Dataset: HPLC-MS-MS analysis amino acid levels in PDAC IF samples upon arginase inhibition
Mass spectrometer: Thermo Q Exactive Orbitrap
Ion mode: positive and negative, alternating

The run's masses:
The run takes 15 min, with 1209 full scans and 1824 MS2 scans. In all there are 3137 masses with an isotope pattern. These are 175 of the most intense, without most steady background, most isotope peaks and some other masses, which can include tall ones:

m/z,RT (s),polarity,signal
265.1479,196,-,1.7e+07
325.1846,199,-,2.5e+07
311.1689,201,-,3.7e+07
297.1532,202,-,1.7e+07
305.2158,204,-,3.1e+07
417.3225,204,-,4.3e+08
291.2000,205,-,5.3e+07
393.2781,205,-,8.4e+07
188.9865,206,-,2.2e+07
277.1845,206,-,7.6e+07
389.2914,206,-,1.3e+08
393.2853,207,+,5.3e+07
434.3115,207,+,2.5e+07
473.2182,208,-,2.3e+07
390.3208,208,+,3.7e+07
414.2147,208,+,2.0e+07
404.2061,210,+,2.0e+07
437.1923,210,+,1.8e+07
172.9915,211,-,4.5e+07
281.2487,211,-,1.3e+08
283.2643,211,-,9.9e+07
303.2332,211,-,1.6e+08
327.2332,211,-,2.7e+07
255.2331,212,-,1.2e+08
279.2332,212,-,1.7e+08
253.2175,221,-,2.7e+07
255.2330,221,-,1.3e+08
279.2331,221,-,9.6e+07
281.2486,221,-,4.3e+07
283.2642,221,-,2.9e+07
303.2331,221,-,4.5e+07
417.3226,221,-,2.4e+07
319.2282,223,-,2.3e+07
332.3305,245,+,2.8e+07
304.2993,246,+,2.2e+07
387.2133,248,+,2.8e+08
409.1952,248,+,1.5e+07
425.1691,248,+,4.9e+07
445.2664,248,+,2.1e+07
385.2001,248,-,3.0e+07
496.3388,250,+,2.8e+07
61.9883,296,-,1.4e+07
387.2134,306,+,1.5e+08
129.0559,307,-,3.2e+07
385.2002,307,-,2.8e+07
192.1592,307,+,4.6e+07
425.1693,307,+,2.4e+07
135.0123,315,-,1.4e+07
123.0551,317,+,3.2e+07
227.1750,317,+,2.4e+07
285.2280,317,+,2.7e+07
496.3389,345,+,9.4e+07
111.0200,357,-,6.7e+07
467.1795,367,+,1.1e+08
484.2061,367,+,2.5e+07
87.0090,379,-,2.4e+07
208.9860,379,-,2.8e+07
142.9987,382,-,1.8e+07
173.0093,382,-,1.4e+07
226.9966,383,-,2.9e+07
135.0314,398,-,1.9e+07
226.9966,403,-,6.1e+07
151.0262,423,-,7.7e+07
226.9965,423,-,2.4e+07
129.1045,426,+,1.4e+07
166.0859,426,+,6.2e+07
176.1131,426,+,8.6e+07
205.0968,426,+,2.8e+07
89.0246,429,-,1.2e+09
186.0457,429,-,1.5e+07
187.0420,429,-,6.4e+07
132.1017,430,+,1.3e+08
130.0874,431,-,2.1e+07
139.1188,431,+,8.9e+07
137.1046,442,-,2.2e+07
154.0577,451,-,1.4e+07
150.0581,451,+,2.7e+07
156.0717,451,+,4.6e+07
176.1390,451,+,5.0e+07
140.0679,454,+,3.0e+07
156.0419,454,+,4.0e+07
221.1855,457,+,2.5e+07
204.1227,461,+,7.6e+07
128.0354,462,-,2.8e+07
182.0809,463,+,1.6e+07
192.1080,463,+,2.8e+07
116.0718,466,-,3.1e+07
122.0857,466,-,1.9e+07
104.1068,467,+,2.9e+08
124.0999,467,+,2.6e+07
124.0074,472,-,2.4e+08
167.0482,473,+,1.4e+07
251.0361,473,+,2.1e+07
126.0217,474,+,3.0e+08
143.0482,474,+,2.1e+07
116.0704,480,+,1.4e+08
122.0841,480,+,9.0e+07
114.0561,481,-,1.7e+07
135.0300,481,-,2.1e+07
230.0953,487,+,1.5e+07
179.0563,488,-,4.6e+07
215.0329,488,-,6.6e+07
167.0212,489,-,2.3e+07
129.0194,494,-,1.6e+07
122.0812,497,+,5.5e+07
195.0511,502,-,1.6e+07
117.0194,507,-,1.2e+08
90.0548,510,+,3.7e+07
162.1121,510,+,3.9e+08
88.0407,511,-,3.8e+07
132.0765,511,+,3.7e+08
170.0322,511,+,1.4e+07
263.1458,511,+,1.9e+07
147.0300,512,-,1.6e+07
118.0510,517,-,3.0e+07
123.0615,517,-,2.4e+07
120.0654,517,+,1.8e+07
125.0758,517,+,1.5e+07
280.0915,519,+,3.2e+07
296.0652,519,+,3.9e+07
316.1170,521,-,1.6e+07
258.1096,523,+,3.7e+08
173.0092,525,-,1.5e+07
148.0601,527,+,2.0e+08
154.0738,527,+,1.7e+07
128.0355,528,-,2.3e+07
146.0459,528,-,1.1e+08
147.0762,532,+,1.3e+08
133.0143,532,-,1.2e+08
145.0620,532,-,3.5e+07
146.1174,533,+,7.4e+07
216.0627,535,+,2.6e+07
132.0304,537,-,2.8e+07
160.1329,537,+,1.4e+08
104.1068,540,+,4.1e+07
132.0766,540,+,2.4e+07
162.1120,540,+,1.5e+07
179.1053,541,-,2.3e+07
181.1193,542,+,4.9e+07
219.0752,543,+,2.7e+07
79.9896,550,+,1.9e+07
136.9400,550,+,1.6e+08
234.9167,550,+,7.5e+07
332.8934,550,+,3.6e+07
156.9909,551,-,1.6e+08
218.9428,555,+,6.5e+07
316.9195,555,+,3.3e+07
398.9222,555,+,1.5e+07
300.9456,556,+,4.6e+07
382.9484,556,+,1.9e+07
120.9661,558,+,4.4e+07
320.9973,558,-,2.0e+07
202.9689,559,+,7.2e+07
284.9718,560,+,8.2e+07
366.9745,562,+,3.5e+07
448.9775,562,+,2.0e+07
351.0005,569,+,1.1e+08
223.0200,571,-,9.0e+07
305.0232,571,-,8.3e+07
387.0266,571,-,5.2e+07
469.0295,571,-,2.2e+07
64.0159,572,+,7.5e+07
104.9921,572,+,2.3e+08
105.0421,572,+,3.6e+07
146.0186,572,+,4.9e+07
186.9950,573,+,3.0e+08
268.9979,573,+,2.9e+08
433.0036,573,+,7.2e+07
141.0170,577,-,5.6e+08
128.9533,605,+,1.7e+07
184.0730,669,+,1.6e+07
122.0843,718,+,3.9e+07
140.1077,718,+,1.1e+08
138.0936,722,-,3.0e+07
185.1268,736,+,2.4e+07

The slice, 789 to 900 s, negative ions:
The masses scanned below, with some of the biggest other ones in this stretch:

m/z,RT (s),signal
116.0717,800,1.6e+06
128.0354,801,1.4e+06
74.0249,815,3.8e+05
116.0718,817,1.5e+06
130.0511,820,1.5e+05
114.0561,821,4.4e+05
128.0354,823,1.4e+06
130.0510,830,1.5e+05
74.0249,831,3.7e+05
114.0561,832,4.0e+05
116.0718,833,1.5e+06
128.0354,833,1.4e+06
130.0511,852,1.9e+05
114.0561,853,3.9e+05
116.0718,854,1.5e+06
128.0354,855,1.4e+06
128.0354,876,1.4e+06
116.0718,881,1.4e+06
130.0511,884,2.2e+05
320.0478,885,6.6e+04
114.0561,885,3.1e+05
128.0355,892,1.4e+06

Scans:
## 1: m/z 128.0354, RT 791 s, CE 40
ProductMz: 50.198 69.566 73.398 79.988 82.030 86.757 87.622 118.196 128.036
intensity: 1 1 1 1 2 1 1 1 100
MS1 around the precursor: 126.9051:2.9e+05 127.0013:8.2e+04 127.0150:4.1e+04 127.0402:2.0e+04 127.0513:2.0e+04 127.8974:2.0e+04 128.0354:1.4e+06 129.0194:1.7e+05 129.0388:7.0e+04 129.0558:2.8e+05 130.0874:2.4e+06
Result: Composition C5H6NO3-; not identified further. This scan alone may not settle the call.

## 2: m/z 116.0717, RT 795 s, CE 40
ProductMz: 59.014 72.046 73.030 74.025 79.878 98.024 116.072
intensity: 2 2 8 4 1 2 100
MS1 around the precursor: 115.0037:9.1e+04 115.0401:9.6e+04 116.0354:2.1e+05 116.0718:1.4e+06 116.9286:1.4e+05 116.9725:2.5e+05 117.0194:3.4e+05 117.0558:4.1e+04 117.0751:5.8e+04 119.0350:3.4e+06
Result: Composition C5H10NO2-; not identified further. Likely class: Carboxylic acids and derivatives.
Assigned peaks: 59.014: C2H3O2- (loss of C3H7N) | 72.046: C3H6NO- (loss of C2H4O) | 73.030: C3H5O2- (loss of C2H5N) | 74.025: C2H4NO2- (loss of C3H6) | 116.072: C5H10NO2- precursor

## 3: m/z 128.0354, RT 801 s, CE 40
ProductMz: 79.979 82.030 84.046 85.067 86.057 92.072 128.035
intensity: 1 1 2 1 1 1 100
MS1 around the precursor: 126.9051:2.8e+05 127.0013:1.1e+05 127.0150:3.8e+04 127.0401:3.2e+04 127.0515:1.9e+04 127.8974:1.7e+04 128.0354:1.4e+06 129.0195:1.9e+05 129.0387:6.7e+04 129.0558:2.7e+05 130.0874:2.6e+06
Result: Ion formula probably C5H6NO3-.

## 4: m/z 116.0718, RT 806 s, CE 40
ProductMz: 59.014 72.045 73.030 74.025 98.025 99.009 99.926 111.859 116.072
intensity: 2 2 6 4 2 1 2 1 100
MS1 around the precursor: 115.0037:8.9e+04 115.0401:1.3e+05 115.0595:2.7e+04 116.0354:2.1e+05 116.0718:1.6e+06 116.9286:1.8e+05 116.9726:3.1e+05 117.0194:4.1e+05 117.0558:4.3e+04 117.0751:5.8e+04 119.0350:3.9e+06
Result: Composition C5H10NO2-; not identified further.
Assigned peaks: 59.014: C2H3O2- (loss of C3H7N) | 72.045: C3H6NO- (loss of C2H4O) | 73.030: C3H5O2- (loss of C2H5N) | 74.025: C2H4NO2- (loss of C3H6) | 116.072: C5H10NO2- precursor

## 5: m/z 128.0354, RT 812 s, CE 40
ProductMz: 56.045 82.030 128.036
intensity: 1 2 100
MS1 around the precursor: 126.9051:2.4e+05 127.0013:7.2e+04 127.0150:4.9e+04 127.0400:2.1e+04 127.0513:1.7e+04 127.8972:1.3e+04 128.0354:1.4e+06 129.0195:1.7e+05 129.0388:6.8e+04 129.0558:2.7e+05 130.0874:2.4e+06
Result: Composition C5H6NO3-; not identified further. Likely class: Carboxylic acids and derivatives. This scan alone may not settle the call.
Assigned peaks: 82.030: C4H4NO- (loss of CH2O2) | 128.036: C5H6NO3- precursor

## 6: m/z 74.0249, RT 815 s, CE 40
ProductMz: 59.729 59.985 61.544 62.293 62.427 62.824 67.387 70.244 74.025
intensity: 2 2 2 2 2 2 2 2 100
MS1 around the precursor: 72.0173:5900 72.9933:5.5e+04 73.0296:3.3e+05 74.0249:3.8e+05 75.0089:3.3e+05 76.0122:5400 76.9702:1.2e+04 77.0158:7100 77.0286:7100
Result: Composition C2H4NO2-; not identified further. May be an in-source fragment.

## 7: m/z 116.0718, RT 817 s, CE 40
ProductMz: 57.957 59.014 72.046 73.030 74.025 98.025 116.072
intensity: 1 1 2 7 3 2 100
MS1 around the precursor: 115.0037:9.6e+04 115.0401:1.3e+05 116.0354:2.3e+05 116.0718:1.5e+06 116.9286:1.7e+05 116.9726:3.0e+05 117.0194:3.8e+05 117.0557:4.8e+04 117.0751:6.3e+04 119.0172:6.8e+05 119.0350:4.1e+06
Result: Composition C5H10NO2-; not identified further. Likely class: Carboxylic acids and derivatives.
Assigned peaks: 59.014: C2H3O2- (loss of C3H7N) | 72.046: C3H6NO- (loss of C2H4O) | 73.030: C3H5O2- (loss of C2H5N) | 74.025: C2H4NO2- (loss of C3H6) | 116.072: C5H10NO2- precursor

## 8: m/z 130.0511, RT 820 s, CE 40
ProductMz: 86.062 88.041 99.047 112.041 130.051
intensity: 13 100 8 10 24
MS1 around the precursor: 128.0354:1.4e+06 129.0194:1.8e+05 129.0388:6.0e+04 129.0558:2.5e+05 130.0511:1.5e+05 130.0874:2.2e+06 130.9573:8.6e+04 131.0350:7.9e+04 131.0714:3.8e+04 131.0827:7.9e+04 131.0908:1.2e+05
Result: Composition C5H8NO3-; not identified further.
Assigned peaks: 86.062: C4H8NO- (loss of CO2) | 88.041: C3H6NO2- (loss of C2H2O) | 112.041: C5H6NO2- (loss of H2O) | 130.051: C5H8NO3- precursor

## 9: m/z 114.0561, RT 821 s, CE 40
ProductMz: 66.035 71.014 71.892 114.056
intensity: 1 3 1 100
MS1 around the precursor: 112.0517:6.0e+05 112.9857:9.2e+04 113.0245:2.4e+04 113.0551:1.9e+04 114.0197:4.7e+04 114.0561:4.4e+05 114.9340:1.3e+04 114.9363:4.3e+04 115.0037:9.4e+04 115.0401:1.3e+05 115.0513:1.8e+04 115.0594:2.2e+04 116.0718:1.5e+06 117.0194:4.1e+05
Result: Composition C5H8NO2-; not identified further.
Assigned peaks: 66.035: C4H4N- (loss of CH4O2) | 71.014: C3H3O2- (loss of C2H5N) | 114.056: C5H8NO2- precursor

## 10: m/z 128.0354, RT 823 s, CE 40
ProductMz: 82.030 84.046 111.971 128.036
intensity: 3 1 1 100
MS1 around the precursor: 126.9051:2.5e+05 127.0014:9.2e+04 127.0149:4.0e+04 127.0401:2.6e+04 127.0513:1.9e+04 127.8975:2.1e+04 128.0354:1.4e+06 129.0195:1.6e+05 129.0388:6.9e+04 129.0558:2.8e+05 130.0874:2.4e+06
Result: Composition C5H6NO3-; not identified further.
Assigned peaks: 82.030: C4H4NO- (loss of CH2O2) | 84.046: C4H6NO- (loss of CO2) | 128.036: C5H6NO3- precursor

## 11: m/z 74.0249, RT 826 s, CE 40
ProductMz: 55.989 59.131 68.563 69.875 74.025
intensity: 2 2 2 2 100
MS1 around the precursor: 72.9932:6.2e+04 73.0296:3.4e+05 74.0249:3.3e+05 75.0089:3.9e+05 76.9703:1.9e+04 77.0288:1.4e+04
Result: Ion formula probably C2H4NO2-. May be an in-source fragment.

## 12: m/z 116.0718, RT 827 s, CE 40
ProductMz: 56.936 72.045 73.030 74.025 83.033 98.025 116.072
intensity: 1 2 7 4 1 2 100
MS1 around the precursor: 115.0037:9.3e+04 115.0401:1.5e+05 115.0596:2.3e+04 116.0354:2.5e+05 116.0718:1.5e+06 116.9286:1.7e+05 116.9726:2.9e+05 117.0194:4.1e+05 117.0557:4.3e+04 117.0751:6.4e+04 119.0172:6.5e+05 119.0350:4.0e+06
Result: Composition C5H10NO2-; not identified further.
Assigned peaks: 72.045: C3H6NO- (loss of C2H4O) | 73.030: C3H5O2- (loss of C2H5N) | 74.025: C2H4NO2- (loss of C3H6) | 116.072: C5H10NO2- precursor

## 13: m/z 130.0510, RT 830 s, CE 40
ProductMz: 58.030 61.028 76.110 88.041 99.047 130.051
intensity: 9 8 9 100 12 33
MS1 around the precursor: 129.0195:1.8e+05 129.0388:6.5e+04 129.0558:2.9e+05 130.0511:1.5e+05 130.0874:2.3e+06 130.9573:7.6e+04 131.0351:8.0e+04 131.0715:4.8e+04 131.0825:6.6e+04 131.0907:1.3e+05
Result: Composition C5H8NO3-; not identified further.
Assigned peaks: 58.030: C2H4NO- (loss of C3H4O2) | 88.041: C3H6NO2- (loss of C2H2O) | 130.051: C5H8NO3- precursor

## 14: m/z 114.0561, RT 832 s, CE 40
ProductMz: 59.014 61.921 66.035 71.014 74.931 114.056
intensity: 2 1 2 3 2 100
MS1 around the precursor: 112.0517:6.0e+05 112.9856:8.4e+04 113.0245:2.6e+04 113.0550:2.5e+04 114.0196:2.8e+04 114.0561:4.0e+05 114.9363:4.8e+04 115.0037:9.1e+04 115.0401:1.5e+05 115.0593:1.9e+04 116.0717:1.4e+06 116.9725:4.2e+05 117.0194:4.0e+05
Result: Composition C5H8NO2-; not identified further.
Assigned peaks: 59.014: C2H3O2- (loss of C3H5N) | 66.035: C4H4N- (loss of CH4O2) | 71.014: C3H3O2- (loss of C2H5N) | 114.056: C5H8NO2- precursor

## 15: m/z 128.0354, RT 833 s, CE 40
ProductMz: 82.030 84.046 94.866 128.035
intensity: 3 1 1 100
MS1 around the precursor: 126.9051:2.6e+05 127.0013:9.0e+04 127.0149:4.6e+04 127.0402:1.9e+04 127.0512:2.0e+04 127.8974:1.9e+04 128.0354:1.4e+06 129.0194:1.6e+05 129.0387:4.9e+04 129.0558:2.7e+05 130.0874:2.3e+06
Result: Composition C5H6NO3-; not identified further.
Assigned peaks: 82.030: C4H4NO- (loss of CH2O2) | 84.046: C4H6NO- (loss of CO2) | 128.035: C5H6NO3- precursor

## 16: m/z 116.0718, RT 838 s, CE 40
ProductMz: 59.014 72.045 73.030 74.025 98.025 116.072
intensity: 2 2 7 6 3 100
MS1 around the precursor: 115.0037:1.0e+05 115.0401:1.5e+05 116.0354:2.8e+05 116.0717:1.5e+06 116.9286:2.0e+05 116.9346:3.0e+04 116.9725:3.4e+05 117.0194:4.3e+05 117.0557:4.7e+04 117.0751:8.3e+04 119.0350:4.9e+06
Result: Composition C5H10NO2-; not identified further. Likely class: Carboxylic acids and derivatives.
Assigned peaks: 59.014: C2H3O2- (loss of C3H7N) | 72.045: C3H6NO- (loss of C2H4O) | 73.030: C3H5O2- (loss of C2H5N) | 74.025: C2H4NO2- (loss of C3H6) | 116.072: C5H10NO2- precursor

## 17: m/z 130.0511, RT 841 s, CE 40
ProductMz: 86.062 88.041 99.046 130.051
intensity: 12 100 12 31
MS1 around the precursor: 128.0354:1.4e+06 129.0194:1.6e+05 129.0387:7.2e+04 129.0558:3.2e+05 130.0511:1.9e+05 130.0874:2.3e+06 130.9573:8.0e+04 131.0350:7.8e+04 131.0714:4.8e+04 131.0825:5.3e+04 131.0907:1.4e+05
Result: Composition C5H8NO3-; not identified further.
Assigned peaks: 86.062: C4H8NO- (loss of CO2) | 88.041: C3H6NO2- (loss of C2H2O) | 130.051: C5H8NO3- precursor

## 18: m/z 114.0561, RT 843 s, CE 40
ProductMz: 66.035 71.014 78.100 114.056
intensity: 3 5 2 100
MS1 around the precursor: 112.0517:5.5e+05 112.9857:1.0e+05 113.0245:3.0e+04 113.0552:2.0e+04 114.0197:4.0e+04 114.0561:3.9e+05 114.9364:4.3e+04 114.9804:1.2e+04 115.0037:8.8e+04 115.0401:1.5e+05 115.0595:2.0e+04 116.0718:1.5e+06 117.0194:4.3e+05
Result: Composition C5H8NO2-; not identified further.
Assigned peaks: 66.035: C4H4N- (loss of CH4O2) | 71.014: C3H3O2- (loss of C2H5N) | 114.056: C5H8NO2- precursor

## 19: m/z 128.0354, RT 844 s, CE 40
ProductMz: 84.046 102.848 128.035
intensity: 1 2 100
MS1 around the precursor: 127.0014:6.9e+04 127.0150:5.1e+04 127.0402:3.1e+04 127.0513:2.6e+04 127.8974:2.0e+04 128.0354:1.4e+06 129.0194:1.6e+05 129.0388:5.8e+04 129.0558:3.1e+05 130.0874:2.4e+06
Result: Composition C5H6NO3-; not identified further. This scan alone may not settle the call.

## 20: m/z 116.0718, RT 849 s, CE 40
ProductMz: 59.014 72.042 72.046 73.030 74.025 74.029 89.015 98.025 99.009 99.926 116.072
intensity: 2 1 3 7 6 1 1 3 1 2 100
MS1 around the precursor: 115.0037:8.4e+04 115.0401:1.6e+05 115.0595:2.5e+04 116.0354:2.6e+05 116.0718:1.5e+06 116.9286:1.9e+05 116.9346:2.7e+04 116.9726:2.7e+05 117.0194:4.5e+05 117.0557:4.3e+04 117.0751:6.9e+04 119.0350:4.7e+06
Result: Composition C5H10NO2-; not identified further.
Assigned peaks: 59.014: C2H3O2- (loss of C3H7N) | 72.046: C3H6NO- (loss of C2H4O) | 73.030: C3H5O2- (loss of C2H5N) | 74.025: C2H4NO2- (loss of C3H6) | 116.072: C5H10NO2- precursor

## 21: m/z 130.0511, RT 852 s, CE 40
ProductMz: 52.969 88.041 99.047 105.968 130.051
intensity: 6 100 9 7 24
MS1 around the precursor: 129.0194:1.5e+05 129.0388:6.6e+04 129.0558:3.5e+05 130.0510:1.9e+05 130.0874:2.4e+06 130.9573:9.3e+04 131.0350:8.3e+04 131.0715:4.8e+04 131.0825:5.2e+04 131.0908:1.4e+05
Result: Composition C5H8NO3-; not identified further. Likely class: Carboxylic acids and derivatives.
Assigned peaks: 88.041: C3H6NO2- (loss of C2H2O) | 130.051: C5H8NO3- precursor

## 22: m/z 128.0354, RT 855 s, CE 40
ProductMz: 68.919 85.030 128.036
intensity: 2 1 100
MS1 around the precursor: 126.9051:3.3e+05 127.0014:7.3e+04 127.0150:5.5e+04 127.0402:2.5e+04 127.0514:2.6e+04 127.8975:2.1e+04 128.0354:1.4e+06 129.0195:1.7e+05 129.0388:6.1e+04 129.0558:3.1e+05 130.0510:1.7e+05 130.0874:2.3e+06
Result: Composition C5H6NO3-; not identified further. This scan alone may not settle the call.

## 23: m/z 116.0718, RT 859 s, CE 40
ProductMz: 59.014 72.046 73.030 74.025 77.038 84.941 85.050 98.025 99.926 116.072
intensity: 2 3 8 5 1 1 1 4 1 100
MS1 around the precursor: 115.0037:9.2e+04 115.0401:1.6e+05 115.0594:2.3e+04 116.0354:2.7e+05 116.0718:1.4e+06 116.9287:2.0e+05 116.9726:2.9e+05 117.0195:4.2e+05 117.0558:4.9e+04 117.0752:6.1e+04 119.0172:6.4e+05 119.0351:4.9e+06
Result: Composition C5H10NO2-; not identified further.
Assigned peaks: 59.014: C2H3O2- (loss of C3H7N) | 72.046: C3H6NO- (loss of C2H4O) | 73.030: C3H5O2- (loss of C2H5N) | 74.025: C2H4NO2- (loss of C3H6) | 116.072: C5H10NO2- precursor

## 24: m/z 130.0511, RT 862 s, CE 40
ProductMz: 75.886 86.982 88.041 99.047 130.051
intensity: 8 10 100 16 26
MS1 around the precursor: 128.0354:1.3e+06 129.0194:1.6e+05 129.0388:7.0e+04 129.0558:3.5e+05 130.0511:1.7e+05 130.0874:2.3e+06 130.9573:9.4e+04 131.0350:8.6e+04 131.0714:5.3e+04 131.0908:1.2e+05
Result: Ion formula probably C5H8NO3-. The spectrum may be mixed.
Assigned peaks: 88.041: C3H6NO2- (loss of C2H2O) | 130.051: C5H8NO3- precursor

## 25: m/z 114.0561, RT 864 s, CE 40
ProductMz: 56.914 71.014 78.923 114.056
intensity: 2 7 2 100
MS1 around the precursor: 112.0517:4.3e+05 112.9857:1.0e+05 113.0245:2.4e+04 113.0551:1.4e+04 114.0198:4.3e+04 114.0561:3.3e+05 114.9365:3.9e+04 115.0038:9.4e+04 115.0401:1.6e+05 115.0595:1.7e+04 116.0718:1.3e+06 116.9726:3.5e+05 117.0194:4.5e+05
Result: Ion formula probably C5H8NO2-.
Assigned peaks: 71.014: C3H3O2- (loss of C2H5N) | 114.056: C5H8NO2- precursor

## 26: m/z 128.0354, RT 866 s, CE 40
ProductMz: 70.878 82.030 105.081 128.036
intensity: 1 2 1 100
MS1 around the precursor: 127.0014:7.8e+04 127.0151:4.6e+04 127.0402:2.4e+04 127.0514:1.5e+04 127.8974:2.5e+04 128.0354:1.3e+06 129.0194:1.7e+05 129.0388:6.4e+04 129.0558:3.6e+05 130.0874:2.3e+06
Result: Ion formula probably C5H6NO3-.

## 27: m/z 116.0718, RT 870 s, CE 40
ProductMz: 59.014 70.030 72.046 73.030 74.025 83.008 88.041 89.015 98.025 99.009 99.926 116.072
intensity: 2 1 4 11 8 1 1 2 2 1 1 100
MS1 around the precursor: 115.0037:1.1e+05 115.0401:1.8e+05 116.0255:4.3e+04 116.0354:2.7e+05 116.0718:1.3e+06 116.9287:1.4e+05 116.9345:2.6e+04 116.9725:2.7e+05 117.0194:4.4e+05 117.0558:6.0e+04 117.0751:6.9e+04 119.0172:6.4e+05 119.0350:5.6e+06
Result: Composition C5H10NO2-; not identified further. Likely class: Carboxylic acids and derivatives.
Assigned peaks: 59.014: C2H3O2- (loss of C3H7N) | 70.030: C3H4NO- (loss of C2H6O) | 72.046: C3H6NO- (loss of C2H4O) | 73.030: C3H5O2- (loss of C2H5N) | 74.025: C2H4NO2- (loss of C3H6) | 88.041: C3H6NO2- (loss of C2H4) | 116.072: C5H10NO2- precursor

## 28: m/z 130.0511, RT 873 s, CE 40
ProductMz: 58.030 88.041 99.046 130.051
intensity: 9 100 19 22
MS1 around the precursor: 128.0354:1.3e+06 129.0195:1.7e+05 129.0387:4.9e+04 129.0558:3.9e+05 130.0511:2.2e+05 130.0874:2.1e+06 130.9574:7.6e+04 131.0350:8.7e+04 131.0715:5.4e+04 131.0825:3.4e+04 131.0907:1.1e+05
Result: Composition C5H8NO3-; not identified further.
Assigned peaks: 58.030: C2H4NO- (loss of C3H4O2) | 88.041: C3H6NO2- (loss of C2H2O) | 130.051: C5H8NO3- precursor

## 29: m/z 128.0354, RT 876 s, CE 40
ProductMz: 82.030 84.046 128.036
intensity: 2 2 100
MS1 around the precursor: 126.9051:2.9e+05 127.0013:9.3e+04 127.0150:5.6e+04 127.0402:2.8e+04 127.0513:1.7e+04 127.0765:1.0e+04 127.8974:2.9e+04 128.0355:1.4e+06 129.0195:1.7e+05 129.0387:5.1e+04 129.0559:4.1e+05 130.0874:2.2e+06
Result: Composition C5H6NO3-; not identified further. Likely class: Carboxylic acids and derivatives.
Assigned peaks: 82.030: C4H4NO- (loss of CH2O2) | 84.046: C4H6NO- (loss of CO2) | 128.036: C5H6NO3- precursor

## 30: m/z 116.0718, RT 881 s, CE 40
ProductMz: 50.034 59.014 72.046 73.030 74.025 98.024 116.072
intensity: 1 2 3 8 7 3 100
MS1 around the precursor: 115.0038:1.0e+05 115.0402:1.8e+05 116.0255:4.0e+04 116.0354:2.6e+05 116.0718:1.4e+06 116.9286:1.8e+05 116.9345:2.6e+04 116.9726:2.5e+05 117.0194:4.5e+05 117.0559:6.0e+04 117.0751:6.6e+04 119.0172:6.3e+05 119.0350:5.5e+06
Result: Composition C5H10NO2-; not identified further.
Assigned peaks: 59.014: C2H3O2- (loss of C3H7N) | 72.046: C3H6NO- (loss of C2H4O) | 73.030: C3H5O2- (loss of C2H5N) | 74.025: C2H4NO2- (loss of C3H6) | 116.072: C5H10NO2- precursor

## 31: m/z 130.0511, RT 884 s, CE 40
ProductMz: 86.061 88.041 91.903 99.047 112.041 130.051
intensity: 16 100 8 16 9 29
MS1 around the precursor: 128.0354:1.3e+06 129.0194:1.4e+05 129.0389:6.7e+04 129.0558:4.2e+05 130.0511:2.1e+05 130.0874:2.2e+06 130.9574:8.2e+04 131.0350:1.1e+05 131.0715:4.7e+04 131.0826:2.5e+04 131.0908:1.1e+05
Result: Composition C5H8NO3-; not identified further. Likely class: Carboxylic acids and derivatives.
Assigned peaks: 86.061: C4H8NO- (loss of CO2) | 88.041: C3H6NO2- (loss of C2H2O) | 112.041: C5H6NO2- (loss of H2O) | 130.051: C5H8NO3- precursor

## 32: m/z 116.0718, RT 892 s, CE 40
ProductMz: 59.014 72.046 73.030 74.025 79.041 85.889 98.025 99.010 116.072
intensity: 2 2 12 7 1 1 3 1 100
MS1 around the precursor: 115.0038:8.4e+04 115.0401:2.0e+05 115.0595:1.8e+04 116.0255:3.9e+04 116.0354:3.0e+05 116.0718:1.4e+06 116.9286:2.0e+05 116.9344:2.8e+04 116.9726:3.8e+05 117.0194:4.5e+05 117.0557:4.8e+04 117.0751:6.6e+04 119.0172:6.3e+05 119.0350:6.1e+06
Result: Composition C5H10NO2-; not identified further.
Assigned peaks: 59.014: C2H3O2- (loss of C3H7N) | 72.046: C3H6NO- (loss of C2H4O) | 73.030: C3H5O2- (loss of C2H5N) | 74.025: C2H4NO2- (loss of C3H6) | 116.072: C5H10NO2- precursor

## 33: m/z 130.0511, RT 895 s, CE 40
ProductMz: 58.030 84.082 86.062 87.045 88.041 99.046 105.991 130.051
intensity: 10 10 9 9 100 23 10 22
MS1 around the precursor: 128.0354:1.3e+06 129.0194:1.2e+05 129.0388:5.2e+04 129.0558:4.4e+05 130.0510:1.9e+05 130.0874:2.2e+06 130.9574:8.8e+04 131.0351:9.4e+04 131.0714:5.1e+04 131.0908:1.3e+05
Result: Composition C5H8NO3-; not identified further. Likely class: Carboxylic acids and derivatives.
Assigned peaks: 58.030: C2H4NO- (loss of C3H4O2) | 86.062: C4H8NO- (loss of CO2) | 87.045: C4H7O2- (loss of HNCO) | 88.041: C3H6NO2- (loss of C2H2O) | 130.051: C5H8NO3- precursor

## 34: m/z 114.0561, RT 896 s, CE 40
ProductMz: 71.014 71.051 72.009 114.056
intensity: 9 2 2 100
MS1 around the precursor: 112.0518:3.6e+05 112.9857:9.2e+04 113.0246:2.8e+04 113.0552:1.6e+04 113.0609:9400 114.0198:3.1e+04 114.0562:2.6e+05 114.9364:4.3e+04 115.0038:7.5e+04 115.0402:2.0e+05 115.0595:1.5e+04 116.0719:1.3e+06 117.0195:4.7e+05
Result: Likely formula C5H9NO2 ([M-H]-, ion C5H8NO2-).
Candidates for C5H9NO2 [M-H]-, with the chance of each: 3-aminocyclobutane-1-carboxylic acid, NC1CC(C(=O)O)C1 7% | 4-methylazetidine-2-carboxylic acid, CC1CC(C(=O)O)N1 5% | 1-methylazetidine-2-carboxylic acid, CN1CCC1C(=O)O 4% | 2-aminocyclobutane-1-carboxylic acid, NC1CCC1C(=O)O 4% | not listed 80%
Assigned peaks: 71.014: C3H3O2- (loss of C2H5N) | 71.051: C4H7O- (loss of HNCO) | 72.009: C2H2NO2- (loss of C3H6) | 114.056: C5H8NO2- precursor

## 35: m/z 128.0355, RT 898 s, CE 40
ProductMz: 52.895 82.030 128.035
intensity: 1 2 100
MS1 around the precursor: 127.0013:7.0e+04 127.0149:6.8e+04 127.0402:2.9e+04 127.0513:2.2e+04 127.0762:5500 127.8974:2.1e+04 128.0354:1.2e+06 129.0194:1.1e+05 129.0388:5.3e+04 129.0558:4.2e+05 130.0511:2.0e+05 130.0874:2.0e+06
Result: Composition C5H6NO3-; not identified further. Likely class: Carboxylic acids and derivatives. This scan alone may not settle the call.
Assigned peaks: 82.030: C4H4NO- (loss of CH2O2) | 128.035: C5H6NO3- precursor

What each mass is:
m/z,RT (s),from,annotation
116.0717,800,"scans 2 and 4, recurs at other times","C5H10NO2- (perhaps background, or a peak's tail)"
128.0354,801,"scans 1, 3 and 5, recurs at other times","probably C5H6NO3- (perhaps background, or a peak's tail)"
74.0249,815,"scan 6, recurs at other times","probably C2H4NO2- (perhaps background, or a peak's tail)"
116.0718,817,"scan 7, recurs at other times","C5H10NO2- (perhaps background, or a peak's tail)"
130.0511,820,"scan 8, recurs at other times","C5H8NO3- (perhaps background, or a peak's tail)"
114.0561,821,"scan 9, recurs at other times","C5H8NO2- (perhaps background, or a peak's tail)"
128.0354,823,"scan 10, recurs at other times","C5H6NO3- (perhaps background, or a peak's tail)"
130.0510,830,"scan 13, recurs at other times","C5H8NO3- (perhaps background, or a peak's tail)"
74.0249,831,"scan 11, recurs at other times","tentatively C2H4NO2- (perhaps background, or a peak's tail)"
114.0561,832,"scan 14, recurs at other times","C5H8NO2- (perhaps background, or a peak's tail)"
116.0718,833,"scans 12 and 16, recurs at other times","C5H10NO2- (perhaps background, or a peak's tail)"
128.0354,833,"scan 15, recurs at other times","C5H6NO3- (perhaps background, or a peak's tail)"
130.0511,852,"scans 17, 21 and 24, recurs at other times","C5H8NO3- (perhaps background, or a peak's tail)"
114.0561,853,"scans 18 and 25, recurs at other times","C5H8NO2- (perhaps background, or a peak's tail)"
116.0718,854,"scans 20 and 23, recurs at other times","C5H10NO2- (perhaps background, or a peak's tail)"
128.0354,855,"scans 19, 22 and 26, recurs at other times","probably C5H6NO3- (perhaps background, or a peak's tail)"
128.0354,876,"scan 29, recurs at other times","C5H6NO3- (perhaps background, or a peak's tail)"
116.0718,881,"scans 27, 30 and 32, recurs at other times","C5H10NO2- (perhaps background, or a peak's tail)"
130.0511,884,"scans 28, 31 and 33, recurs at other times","C5H8NO3- (perhaps background, or a peak's tail)"
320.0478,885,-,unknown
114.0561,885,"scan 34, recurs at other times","probably C5H9NO2 [M-H]- (perhaps background, or a peak's tail)"
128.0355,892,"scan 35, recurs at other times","probably C5H6NO3- (perhaps background, or a peak's tail)"